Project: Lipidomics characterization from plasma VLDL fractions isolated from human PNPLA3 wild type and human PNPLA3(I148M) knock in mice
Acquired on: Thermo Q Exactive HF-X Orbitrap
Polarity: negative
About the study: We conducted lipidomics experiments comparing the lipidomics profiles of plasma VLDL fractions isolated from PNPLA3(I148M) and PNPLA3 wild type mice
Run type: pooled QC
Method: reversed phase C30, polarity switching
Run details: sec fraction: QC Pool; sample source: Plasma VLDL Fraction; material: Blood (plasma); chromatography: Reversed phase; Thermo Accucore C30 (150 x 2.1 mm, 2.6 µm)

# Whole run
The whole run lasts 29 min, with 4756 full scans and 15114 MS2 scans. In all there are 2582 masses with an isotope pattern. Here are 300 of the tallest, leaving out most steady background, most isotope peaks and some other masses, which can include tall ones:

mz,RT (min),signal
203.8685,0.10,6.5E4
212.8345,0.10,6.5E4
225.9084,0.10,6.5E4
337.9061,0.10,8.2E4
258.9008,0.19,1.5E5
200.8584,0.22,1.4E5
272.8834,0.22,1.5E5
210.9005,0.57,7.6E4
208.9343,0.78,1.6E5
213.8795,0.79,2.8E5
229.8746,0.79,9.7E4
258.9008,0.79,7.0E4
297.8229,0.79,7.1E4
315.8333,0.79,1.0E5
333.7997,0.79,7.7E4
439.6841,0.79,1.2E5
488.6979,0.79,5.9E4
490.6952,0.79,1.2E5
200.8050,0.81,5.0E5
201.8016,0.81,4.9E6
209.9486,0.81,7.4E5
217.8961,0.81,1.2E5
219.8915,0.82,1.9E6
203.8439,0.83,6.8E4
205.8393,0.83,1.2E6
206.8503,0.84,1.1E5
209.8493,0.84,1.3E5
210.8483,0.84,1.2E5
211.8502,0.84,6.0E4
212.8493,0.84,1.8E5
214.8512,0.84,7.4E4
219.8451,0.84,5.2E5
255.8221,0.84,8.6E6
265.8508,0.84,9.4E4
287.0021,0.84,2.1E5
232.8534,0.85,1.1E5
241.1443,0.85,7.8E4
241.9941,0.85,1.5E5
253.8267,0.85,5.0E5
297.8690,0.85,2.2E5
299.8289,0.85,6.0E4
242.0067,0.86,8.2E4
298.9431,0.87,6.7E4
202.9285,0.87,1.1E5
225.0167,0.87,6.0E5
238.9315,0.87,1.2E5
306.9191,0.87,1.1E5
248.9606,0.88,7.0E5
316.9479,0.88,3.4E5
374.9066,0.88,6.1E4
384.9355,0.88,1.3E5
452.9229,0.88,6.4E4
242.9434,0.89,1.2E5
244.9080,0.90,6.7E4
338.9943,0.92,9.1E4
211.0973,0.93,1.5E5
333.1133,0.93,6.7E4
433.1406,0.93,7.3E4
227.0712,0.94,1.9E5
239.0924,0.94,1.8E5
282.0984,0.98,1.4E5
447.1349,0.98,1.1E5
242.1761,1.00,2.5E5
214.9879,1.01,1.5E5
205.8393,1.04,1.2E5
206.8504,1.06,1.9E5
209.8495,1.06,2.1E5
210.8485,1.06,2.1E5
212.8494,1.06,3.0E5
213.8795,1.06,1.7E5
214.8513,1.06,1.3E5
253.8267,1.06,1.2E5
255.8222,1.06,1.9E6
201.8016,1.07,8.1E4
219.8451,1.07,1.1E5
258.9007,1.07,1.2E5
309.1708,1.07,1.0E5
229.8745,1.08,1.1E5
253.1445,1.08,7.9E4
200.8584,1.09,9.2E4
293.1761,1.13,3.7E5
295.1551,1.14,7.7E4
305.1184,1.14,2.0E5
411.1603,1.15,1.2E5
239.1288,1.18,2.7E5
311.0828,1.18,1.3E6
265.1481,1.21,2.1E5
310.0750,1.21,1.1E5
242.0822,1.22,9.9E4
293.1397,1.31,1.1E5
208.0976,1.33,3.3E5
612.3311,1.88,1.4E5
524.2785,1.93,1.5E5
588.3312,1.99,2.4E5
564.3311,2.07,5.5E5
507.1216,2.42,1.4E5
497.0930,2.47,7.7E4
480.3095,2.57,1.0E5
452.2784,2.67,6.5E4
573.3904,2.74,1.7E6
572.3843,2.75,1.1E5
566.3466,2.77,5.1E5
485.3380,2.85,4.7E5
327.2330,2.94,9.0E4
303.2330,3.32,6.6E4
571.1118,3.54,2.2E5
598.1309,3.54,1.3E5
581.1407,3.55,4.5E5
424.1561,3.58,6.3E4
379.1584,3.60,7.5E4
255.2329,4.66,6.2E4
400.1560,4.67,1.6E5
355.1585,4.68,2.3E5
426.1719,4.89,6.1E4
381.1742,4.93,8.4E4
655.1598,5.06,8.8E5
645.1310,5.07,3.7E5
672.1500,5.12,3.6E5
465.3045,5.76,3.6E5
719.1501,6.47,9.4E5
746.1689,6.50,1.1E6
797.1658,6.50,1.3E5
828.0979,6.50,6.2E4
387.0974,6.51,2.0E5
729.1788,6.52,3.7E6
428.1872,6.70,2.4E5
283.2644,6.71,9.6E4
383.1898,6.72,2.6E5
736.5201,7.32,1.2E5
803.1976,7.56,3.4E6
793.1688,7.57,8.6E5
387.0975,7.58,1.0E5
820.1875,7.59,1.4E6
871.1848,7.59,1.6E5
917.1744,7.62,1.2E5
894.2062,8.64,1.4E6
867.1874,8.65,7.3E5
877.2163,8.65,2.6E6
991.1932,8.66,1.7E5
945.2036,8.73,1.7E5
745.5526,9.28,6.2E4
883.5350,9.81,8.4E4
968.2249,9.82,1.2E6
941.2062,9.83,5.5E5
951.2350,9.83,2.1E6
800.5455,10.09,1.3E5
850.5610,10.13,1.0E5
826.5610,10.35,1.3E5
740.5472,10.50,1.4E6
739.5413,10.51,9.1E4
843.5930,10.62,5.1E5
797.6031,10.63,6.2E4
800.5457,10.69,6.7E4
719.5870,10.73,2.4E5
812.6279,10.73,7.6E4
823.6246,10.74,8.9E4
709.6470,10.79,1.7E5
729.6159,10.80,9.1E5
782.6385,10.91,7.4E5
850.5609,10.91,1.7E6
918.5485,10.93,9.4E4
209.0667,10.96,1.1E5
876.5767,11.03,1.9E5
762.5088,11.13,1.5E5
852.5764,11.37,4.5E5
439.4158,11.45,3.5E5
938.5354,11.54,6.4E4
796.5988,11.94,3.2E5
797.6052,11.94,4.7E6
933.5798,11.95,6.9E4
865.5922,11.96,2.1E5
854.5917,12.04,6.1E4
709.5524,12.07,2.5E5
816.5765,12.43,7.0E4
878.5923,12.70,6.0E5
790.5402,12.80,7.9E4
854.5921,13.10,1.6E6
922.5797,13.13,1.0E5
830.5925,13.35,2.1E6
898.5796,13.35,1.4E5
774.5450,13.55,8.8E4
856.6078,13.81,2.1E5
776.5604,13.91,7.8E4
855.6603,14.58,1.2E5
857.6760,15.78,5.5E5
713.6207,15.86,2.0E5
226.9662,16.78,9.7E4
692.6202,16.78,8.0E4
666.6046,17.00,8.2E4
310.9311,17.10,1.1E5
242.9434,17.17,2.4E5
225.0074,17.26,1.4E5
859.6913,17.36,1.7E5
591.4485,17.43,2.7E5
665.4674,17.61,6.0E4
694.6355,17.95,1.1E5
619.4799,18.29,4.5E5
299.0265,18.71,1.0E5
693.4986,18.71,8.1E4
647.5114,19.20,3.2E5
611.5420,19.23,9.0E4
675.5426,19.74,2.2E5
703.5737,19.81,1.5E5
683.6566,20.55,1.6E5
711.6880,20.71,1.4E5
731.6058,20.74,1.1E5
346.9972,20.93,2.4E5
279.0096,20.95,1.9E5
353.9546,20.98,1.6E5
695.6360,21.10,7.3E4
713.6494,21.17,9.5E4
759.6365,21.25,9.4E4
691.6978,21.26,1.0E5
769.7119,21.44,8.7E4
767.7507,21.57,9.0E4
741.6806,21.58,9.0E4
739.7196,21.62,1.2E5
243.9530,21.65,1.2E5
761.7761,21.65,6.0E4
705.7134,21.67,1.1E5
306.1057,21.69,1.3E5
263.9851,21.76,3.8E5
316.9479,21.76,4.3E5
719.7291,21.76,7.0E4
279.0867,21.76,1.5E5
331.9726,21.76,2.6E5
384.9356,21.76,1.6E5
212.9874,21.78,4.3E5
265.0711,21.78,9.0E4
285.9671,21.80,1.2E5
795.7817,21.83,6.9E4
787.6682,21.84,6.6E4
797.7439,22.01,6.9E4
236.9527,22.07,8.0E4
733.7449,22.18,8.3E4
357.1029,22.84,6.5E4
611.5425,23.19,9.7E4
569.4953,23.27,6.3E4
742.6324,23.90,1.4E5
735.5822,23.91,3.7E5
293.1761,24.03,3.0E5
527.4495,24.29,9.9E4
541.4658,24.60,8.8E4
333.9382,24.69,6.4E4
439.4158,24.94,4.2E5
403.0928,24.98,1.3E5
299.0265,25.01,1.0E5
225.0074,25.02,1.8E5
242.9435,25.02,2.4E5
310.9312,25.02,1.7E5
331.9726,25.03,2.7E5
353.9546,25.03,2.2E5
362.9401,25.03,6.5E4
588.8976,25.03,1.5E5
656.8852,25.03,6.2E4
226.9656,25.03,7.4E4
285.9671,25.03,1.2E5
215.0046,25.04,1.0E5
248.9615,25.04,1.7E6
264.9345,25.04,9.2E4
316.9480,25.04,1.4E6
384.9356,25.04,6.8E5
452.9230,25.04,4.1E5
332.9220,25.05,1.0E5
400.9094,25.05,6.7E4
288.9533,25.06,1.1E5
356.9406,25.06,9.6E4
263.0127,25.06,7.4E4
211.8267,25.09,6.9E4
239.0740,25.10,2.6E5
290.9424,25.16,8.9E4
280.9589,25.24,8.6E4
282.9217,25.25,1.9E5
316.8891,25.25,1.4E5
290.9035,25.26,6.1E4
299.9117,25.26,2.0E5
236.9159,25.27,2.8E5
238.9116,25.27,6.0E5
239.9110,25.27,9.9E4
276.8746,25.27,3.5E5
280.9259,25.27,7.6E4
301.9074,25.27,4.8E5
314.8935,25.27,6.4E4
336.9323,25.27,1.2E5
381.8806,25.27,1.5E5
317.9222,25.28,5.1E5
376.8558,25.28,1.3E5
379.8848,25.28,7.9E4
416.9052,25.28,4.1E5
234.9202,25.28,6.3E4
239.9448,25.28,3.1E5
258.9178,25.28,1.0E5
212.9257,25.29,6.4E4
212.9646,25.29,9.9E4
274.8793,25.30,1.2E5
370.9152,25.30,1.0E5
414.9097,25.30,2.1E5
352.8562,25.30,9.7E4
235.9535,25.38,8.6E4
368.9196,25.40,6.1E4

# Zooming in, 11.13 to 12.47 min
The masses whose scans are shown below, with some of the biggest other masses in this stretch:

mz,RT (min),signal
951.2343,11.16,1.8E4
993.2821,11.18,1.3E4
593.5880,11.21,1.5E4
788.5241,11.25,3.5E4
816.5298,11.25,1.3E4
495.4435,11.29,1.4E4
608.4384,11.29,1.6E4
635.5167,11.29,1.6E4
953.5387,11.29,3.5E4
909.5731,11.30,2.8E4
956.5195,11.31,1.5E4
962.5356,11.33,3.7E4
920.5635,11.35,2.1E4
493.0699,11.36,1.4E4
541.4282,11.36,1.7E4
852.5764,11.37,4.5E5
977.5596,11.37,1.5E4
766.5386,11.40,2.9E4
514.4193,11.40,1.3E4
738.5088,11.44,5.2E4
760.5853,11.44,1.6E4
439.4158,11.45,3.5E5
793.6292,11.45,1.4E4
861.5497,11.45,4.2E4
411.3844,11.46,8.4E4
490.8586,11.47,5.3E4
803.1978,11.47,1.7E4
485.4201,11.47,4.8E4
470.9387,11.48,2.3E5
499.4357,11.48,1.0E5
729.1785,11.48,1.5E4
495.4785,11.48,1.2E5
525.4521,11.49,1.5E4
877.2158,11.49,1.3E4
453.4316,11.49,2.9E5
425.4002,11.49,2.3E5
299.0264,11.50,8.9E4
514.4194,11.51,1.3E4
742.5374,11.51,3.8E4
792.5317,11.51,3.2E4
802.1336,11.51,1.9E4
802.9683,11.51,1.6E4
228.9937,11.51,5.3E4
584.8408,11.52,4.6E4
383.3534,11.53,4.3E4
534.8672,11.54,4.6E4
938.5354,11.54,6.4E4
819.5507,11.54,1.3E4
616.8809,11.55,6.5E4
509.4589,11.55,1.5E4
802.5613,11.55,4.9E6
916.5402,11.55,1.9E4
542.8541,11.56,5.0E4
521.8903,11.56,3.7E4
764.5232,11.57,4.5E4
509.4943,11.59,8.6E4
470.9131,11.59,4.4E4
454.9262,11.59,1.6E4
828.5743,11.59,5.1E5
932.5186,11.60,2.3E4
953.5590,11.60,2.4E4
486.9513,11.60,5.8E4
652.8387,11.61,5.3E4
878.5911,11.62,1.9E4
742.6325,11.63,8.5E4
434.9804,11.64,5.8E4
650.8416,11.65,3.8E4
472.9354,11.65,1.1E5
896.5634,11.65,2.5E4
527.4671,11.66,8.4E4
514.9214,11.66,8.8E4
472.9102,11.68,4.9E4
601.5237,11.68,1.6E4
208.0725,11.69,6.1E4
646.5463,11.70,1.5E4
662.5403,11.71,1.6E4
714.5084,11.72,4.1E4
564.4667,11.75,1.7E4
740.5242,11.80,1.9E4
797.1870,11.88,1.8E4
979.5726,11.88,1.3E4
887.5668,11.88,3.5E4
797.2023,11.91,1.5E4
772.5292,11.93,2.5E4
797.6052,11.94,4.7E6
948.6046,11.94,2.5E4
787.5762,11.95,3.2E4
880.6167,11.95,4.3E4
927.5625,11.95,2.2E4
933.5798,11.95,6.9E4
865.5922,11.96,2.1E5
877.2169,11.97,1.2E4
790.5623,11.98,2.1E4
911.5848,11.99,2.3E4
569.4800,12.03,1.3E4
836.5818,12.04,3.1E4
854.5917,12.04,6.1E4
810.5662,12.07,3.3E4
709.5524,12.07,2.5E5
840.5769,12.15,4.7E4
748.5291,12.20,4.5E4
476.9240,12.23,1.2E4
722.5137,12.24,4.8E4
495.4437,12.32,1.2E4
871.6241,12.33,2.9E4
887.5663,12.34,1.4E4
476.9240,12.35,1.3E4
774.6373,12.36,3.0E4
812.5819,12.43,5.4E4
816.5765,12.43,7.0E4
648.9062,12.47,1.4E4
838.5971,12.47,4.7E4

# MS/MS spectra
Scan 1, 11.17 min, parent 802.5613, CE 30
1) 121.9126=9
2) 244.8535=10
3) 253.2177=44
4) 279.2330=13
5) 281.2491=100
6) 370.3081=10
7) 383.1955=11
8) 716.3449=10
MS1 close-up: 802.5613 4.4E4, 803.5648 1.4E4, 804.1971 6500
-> Ion formula probably C43H81NO10P-. Confidence 0.71.
Peak assignments:
  281.2491: C18H33O2-
  279.2330: C18H31O2-
  253.2177: C16H29O2-

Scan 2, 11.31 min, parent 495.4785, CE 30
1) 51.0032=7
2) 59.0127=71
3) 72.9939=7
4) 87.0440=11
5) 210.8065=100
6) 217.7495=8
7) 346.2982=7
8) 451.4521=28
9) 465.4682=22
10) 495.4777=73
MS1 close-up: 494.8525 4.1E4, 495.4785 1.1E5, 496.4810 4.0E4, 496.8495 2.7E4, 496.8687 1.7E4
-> Ion formula probably C32H63O3-.

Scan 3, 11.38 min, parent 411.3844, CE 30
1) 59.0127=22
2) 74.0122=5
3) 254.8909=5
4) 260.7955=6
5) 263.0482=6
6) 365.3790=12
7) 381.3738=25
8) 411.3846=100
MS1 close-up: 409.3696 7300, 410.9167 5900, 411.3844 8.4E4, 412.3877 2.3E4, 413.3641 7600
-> Ion formula C26H51O3-; adduct and structure open.

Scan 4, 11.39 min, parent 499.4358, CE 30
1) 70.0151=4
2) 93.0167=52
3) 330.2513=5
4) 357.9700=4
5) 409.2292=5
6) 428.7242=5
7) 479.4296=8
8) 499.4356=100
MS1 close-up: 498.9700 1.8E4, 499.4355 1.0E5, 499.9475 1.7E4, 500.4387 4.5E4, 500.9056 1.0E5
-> Ion formula probably C30H59O5-. This ion alone may not settle the call.

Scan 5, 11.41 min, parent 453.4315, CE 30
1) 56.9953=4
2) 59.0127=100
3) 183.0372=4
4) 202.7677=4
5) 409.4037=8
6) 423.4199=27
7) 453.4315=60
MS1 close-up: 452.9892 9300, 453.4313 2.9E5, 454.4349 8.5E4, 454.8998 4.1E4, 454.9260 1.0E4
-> Ion formula C29H57O3-; adduct and structure open.

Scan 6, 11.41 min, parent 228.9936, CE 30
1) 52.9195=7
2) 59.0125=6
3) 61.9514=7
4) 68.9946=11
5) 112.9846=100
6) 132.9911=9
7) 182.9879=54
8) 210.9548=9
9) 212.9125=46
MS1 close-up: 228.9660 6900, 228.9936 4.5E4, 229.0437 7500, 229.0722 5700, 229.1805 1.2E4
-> Ion formula C4H3F6O4-; adduct and structure open. A better scan would help confirm this. Confidence 0.96.
Peak assignments:
  182.9879: C3HF6O2- (loss of CH2O2)
  132.9911: C2HF4O2- (loss of C2H2F2O2)
  112.9846: C2F3O2- (loss of C2H3F3O2)

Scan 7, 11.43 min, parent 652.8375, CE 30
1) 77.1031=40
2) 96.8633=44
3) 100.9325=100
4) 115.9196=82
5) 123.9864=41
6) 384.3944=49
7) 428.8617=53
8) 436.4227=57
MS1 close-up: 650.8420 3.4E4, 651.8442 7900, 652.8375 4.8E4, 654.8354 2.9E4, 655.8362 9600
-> Likely inorganic or metal-containing ion. Confidence 0.65.

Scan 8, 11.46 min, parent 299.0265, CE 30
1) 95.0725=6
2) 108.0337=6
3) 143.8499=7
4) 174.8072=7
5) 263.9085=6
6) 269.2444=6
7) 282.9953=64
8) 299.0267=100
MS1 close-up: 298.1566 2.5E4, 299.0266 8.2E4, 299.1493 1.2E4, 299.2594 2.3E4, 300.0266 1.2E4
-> Candidate ion formulas, none certain: C9H7N4O8- 0.09. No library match.

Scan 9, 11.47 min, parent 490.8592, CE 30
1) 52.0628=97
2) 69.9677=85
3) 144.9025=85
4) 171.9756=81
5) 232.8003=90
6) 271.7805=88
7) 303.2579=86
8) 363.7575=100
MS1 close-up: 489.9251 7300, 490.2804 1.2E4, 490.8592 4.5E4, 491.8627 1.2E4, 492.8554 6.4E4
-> Likely inorganic or metal-containing ion. Confidence 0.65.

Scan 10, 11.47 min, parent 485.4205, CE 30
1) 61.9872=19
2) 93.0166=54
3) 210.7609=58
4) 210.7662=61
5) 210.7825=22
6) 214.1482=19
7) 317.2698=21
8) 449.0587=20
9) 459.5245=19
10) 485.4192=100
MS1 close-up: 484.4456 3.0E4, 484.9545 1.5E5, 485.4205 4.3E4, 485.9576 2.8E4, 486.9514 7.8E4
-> Ion formula probably C29H57O5-. This ion alone may not settle the call. Much of the strong signal is not assigned to this ion. The spectrum may be mixed.

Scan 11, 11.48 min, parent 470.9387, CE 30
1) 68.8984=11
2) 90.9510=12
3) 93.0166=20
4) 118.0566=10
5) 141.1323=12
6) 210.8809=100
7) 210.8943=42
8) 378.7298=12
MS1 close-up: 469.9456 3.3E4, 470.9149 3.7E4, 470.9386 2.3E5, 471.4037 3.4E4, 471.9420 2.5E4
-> Likely inorganic or metal-containing ion. Confidence 0.65.

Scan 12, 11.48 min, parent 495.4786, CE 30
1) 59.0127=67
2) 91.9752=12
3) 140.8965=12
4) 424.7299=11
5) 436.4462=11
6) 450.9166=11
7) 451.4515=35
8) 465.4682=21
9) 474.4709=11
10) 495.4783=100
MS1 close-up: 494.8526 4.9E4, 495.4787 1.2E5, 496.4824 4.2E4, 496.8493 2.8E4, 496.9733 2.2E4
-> Ion formula probably C32H63O3-. A better scan would help confirm this.

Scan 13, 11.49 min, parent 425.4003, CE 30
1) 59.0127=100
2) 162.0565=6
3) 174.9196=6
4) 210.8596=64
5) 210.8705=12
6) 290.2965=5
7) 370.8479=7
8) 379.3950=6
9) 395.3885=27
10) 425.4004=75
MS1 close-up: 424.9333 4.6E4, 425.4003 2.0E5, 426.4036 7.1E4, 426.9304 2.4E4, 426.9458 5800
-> Ion formula C27H53O3-; adduct and structure open.

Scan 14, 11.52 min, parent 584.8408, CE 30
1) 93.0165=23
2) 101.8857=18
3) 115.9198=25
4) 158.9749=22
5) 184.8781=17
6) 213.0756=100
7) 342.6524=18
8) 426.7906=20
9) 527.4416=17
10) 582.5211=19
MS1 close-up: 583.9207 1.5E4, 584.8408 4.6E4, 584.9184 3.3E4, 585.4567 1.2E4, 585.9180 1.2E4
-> Likely inorganic or metal-containing ion. Confidence 0.65.

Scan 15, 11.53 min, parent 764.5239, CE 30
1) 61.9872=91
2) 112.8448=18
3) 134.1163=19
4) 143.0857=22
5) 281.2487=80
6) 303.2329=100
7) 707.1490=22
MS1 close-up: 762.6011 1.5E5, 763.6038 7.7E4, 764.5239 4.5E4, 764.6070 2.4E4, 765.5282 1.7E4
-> Ion formula C43H75NO8P-; adduct and structure open. Confidence 1.00. Likely class: Glycerophospholipids.
Peak assignments:
  303.2329: C20H31O2-
  281.2487: C18H33O2-
  143.0857: C11H11-

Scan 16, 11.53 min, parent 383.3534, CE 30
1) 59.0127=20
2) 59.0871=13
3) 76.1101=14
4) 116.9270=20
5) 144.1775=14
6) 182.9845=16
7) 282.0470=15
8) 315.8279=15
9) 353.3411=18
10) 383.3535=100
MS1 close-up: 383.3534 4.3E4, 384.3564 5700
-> Ion formula probably C24H47O3-.

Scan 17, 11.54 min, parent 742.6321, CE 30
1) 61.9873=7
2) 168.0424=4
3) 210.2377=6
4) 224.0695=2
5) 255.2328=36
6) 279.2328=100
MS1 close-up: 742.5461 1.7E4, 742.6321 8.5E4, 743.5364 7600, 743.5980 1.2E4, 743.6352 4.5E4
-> Candidate ion formulas, none certain: C42H84N3O7- 0.45. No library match.

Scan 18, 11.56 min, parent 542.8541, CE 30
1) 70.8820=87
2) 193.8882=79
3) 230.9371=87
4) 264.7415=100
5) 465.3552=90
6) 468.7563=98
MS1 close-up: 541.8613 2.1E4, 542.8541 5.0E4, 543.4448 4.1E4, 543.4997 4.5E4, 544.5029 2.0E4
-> Likely inorganic or metal-containing ion. Confidence 0.65.

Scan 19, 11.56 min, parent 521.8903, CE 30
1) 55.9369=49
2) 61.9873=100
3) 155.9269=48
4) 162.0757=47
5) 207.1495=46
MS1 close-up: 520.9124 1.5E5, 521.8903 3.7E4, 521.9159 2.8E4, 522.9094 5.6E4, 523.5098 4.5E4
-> Likely inorganic or metal-containing ion. Confidence 0.65.

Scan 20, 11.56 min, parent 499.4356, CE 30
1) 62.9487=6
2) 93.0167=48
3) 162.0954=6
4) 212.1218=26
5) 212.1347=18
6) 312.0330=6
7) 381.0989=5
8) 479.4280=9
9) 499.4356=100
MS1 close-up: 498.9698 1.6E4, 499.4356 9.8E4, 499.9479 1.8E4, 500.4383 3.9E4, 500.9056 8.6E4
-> Ion formula probably C30H59O5-. This ion alone may not settle the call.

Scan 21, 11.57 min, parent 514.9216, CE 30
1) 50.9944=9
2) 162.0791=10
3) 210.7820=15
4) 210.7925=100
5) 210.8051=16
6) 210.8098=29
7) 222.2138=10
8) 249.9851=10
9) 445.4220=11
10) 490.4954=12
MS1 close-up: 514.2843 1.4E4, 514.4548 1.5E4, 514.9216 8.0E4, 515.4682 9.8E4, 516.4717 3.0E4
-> Likely inorganic or metal-containing ion. Confidence 0.65.

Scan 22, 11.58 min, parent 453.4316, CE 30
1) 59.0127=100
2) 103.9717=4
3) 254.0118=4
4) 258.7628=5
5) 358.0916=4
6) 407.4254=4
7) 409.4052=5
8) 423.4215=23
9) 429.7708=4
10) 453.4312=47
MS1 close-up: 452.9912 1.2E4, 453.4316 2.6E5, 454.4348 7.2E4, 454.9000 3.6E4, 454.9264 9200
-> Ion formula C29H57O3-; adduct and structure open.

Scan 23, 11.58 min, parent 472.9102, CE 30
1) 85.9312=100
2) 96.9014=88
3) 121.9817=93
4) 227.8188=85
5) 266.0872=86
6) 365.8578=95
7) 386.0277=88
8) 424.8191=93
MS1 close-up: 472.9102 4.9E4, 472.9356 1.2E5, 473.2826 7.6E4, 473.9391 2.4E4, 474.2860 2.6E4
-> Likely inorganic or metal-containing ion. Confidence 0.65. The spectrum may be mixed.

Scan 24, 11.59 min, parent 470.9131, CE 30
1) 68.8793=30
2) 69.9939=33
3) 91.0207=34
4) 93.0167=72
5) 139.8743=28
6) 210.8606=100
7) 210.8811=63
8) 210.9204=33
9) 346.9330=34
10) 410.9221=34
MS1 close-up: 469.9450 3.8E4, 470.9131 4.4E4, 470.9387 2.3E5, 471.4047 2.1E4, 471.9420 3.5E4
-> Likely inorganic or metal-containing ion. Confidence 0.65. The spectrum may be mixed.

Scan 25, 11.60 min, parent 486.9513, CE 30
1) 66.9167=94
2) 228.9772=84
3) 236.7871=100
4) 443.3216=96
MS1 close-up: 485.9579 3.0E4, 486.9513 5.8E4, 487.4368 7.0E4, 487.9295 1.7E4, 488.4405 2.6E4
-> Likely inorganic or metal-containing ion. Confidence 0.65. The spectrum may be mixed.

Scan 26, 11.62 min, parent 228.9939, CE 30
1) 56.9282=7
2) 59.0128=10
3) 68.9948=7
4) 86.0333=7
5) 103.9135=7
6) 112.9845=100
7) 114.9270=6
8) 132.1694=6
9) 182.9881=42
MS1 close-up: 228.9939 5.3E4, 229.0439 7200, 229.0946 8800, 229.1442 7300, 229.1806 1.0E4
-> Ion formula C4H3F6O4-; adduct and structure open. A better scan would help confirm this. Confidence 0.95.
Peak assignments:
  182.9881: C3HF6O2- (loss of CH2O2)
  112.9845: C2F3O2- (loss of C2H3F3O2)
  68.9948: CF3- (loss of C3H3F3O4)
  59.0128: C2H3O2- (loss of C2F6O2)

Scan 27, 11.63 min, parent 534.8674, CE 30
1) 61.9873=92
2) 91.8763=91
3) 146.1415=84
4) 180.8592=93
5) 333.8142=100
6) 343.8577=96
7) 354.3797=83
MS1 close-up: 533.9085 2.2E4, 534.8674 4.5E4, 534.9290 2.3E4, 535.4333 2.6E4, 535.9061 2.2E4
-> Likely inorganic or metal-containing ion. Confidence 0.65.

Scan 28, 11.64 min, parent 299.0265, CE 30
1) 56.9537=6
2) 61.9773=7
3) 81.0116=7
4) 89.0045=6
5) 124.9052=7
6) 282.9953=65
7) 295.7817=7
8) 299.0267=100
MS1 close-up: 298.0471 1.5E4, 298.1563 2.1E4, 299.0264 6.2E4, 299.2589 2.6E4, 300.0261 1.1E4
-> Candidate ion formulas, none certain: C9H7N4O8- 0.09. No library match.

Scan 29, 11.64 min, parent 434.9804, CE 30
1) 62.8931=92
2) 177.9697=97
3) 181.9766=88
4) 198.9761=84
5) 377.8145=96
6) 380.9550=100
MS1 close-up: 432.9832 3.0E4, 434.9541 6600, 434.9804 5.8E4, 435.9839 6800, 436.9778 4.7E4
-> Likely inorganic or metal-containing ion. Confidence 0.65.

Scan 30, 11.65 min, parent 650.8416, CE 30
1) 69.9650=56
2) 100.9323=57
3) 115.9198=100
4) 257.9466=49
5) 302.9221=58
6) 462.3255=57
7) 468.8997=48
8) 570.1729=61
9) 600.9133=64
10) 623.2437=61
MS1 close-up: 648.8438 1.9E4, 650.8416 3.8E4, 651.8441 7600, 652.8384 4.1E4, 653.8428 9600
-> Likely inorganic or metal-containing ion. Confidence 0.65.

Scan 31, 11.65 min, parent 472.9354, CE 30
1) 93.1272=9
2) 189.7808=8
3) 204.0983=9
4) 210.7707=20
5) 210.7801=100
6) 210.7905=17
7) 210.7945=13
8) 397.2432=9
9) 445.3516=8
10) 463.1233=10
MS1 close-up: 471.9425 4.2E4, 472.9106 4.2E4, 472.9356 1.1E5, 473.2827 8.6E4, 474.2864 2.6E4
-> Likely inorganic or metal-containing ion. Confidence 0.65. The spectrum may be mixed.

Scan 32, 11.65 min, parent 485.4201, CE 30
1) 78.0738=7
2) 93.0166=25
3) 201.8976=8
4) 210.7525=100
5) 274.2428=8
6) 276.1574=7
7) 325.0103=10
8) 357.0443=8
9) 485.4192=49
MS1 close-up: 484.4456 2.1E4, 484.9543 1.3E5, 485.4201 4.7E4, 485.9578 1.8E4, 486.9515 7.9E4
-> Ion formula probably C29H57O5-. This ion alone may not settle the call. Much of the strong signal is not assigned to this ion. The spectrum may be mixed.

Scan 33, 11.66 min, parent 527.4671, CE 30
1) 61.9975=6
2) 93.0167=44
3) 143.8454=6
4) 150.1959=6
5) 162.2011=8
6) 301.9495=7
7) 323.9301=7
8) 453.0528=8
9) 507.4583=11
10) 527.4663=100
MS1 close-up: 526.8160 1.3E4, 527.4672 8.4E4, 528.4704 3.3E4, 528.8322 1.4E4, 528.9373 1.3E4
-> Ion formula probably C32H63O5-. This ion alone may not settle the call.

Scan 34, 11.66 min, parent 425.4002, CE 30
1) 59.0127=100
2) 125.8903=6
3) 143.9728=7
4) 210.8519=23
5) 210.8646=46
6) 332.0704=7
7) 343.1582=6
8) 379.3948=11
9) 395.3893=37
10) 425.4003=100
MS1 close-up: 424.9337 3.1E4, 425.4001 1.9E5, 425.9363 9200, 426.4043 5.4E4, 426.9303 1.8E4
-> Neutral losses: CH2O to 395.3893, CH2O2 to 379.3948. Formula: undetermined. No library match.

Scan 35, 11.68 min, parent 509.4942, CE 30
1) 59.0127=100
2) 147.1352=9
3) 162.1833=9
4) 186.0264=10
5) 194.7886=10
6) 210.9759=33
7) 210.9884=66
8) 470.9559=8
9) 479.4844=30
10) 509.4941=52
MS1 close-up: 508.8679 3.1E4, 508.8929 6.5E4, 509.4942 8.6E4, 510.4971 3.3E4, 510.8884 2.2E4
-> Ion formula probably C33H65O3-.

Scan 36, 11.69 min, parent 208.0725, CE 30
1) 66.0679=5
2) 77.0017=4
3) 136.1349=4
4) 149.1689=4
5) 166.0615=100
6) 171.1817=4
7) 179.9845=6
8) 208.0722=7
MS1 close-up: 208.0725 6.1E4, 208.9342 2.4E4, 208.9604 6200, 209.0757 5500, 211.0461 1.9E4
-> Neutral losses: C2H2O to 166.0615. Candidate ion formulas, none certain: C9H10N3O3- 0.29. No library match.

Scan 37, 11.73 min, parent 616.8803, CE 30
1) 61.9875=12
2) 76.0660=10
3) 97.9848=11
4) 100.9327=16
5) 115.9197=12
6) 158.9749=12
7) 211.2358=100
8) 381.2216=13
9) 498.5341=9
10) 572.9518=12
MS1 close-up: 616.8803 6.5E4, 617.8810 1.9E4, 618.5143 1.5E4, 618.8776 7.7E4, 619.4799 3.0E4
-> Likely inorganic or metal-containing ion. Confidence 0.65.

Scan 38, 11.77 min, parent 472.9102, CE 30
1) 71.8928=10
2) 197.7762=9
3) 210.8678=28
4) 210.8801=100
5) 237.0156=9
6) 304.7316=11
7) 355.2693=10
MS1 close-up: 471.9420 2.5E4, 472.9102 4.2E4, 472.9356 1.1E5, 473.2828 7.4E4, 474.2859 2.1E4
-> Likely inorganic or metal-containing ion. Confidence 0.65. The spectrum may be mixed.

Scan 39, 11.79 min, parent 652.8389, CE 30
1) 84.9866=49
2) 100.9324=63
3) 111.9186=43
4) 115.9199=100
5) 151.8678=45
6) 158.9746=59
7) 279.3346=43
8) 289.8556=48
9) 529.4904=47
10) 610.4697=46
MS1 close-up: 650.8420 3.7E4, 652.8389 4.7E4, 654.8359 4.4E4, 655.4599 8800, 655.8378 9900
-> Likely inorganic or metal-containing ion. Confidence 0.65.

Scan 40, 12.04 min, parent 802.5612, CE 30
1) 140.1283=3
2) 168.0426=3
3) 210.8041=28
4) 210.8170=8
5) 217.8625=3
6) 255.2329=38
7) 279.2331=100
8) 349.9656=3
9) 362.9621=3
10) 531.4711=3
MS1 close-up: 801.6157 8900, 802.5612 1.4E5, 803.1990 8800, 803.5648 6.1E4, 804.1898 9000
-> Likely formula C42H80NO8P ([M+HCOO]-, ion C43H81NO10P-). Confidence 0.88. Likely class: Glycerophospholipids.
Peak assignments:
  279.2331: C18H31O2-
  255.2329: C16H31O2-

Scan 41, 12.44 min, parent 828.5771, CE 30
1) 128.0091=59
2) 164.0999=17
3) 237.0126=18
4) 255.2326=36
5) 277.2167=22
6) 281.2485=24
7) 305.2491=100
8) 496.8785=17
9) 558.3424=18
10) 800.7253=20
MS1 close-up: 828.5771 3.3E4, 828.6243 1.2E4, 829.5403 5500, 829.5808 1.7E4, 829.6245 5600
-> Likely the lipid PC 36:3 (C44H82NO8P, [M+HCOO]-).

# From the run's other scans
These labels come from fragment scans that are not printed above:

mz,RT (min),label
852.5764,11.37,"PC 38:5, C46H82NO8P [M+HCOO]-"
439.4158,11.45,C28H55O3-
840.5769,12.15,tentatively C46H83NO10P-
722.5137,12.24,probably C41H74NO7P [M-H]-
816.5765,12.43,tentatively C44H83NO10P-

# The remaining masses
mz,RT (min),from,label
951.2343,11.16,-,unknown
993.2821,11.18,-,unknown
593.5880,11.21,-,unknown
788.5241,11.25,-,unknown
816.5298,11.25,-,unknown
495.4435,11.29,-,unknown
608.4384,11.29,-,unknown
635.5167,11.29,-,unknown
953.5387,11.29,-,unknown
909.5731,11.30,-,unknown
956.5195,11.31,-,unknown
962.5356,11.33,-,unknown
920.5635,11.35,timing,probably [M+HCOO+HCOONa]- of the molecule that gives 852.5764 (PC 38:5)
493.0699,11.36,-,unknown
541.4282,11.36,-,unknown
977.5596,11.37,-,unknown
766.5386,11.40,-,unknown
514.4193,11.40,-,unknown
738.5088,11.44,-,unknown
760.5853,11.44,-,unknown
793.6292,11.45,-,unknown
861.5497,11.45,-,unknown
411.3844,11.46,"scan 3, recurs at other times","probably C26H51O3- (perhaps background, or a peak's tail)"
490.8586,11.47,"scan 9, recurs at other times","probably an inorganic or metal-containing ion (perhaps background, or a peak's tail)"
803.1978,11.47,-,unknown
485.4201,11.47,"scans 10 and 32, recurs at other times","tentatively C29H57O5- (the spectrum may be mixed) (perhaps background, or a peak's tail)"
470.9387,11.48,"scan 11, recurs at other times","probably an inorganic or metal-containing ion (perhaps background, or a peak's tail)"
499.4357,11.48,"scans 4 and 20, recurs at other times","tentatively C30H59O5- (perhaps background, or a peak's tail)"
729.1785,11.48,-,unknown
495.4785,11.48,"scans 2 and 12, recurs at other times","tentatively C32H63O3- (perhaps background, or a peak's tail)"
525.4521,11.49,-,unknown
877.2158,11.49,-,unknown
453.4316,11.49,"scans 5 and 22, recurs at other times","probably C29H57O3- (perhaps background, or a peak's tail)"
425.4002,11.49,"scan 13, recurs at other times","probably C27H53O3- (perhaps background, or a peak's tail)"
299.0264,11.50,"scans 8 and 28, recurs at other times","unknown (perhaps background, or a peak's tail)"
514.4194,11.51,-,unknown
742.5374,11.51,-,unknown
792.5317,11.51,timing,probably [M+Cl]- of the molecule that gives 802.5613 (C42H80NO8P)
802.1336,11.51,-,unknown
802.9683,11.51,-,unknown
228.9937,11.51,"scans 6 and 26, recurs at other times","probably C4H3F6O4- (perhaps background, or a peak's tail)"
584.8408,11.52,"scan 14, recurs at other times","probably an inorganic or metal-containing ion (perhaps background, or a peak's tail)"
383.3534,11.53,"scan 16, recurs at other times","tentatively C24H47O3- (perhaps background, or a peak's tail)"
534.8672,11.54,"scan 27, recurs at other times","probably an inorganic or metal-containing ion (perhaps background, or a peak's tail)"
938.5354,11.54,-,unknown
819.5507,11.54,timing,probably [M+NO3]- of the molecule that gives 802.5613 (C42H80NO8P)
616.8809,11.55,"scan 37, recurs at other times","probably an inorganic or metal-containing ion (perhaps background, or a peak's tail)"
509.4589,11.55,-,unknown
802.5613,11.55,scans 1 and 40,probably C42H80NO8P [M+HCOO]-
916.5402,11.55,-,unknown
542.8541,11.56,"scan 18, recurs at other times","probably an inorganic or metal-containing ion (perhaps background, or a peak's tail)"
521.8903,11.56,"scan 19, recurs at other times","probably an inorganic or metal-containing ion (perhaps background, or a peak's tail)"
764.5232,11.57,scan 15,C43H75NO8P-
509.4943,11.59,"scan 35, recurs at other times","tentatively C33H65O3- (perhaps background, or a peak's tail)"
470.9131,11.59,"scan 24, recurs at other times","probably an inorganic or metal-containing ion (perhaps background, or a peak's tail)"
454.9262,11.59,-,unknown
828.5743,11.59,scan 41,"likely PC 36:3, C44H82NO8P [M+HCOO]-"
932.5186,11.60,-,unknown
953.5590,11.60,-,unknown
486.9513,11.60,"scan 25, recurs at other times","probably an inorganic or metal-containing ion (perhaps background, or a peak's tail)"
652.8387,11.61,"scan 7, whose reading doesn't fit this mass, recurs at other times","unknown (perhaps background, or a peak's tail)"
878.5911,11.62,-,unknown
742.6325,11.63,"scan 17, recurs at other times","unknown (perhaps background, or a peak's tail)"
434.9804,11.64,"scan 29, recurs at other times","probably an inorganic or metal-containing ion (perhaps background, or a peak's tail)"
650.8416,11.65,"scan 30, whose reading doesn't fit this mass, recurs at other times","unknown (perhaps background, or a peak's tail)"
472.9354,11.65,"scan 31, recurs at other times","probably an inorganic or metal-containing ion (perhaps background, or a peak's tail)"
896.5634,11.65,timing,probably [M+HCOO+HCOONa]- of the molecule that gives 828.5743 (likely PC 36:3)
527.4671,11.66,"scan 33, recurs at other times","tentatively C32H63O5- (perhaps background, or a peak's tail)"
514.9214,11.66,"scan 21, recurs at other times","probably an inorganic or metal-containing ion (perhaps background, or a peak's tail)"
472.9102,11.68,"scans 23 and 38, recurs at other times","probably an inorganic or metal-containing ion (perhaps background, or a peak's tail)"
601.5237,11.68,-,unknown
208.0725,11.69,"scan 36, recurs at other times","unknown (perhaps background, or a peak's tail)"
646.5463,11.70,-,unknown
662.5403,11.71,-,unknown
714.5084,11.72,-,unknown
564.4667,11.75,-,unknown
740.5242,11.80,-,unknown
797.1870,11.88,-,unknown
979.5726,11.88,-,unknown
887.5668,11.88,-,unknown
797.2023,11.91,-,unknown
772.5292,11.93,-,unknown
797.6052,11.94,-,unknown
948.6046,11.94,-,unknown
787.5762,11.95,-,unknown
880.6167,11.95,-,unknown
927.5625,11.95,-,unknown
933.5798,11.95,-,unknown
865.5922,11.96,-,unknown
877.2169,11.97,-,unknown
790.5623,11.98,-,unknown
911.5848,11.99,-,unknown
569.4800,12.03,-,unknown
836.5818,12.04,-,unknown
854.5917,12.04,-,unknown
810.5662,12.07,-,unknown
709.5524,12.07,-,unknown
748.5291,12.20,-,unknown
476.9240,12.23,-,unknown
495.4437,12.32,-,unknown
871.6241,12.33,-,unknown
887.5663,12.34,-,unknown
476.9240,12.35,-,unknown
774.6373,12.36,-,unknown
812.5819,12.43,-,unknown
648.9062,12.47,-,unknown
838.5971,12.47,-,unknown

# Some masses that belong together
- At 11.37 min, 2 masses probably come from one molecule, PC 38:5 (C46H82NO8P): 852.5764 [M+HCOO]- and 920.5635 [M+HCOO+HCOONa]-.
- At 11.55 min, 3 masses probably come from one molecule, C42H80NO8P: 802.5613 [M+HCOO]-, 792.5317 [M+Cl]- and 819.5507 [M+NO3]-.
- At 11.59 min, 2 masses probably come from one molecule, likely PC 36:3 (C44H82NO8P): 828.5743 [M+HCOO]- and 896.5634 [M+HCOO+HCOONa]-.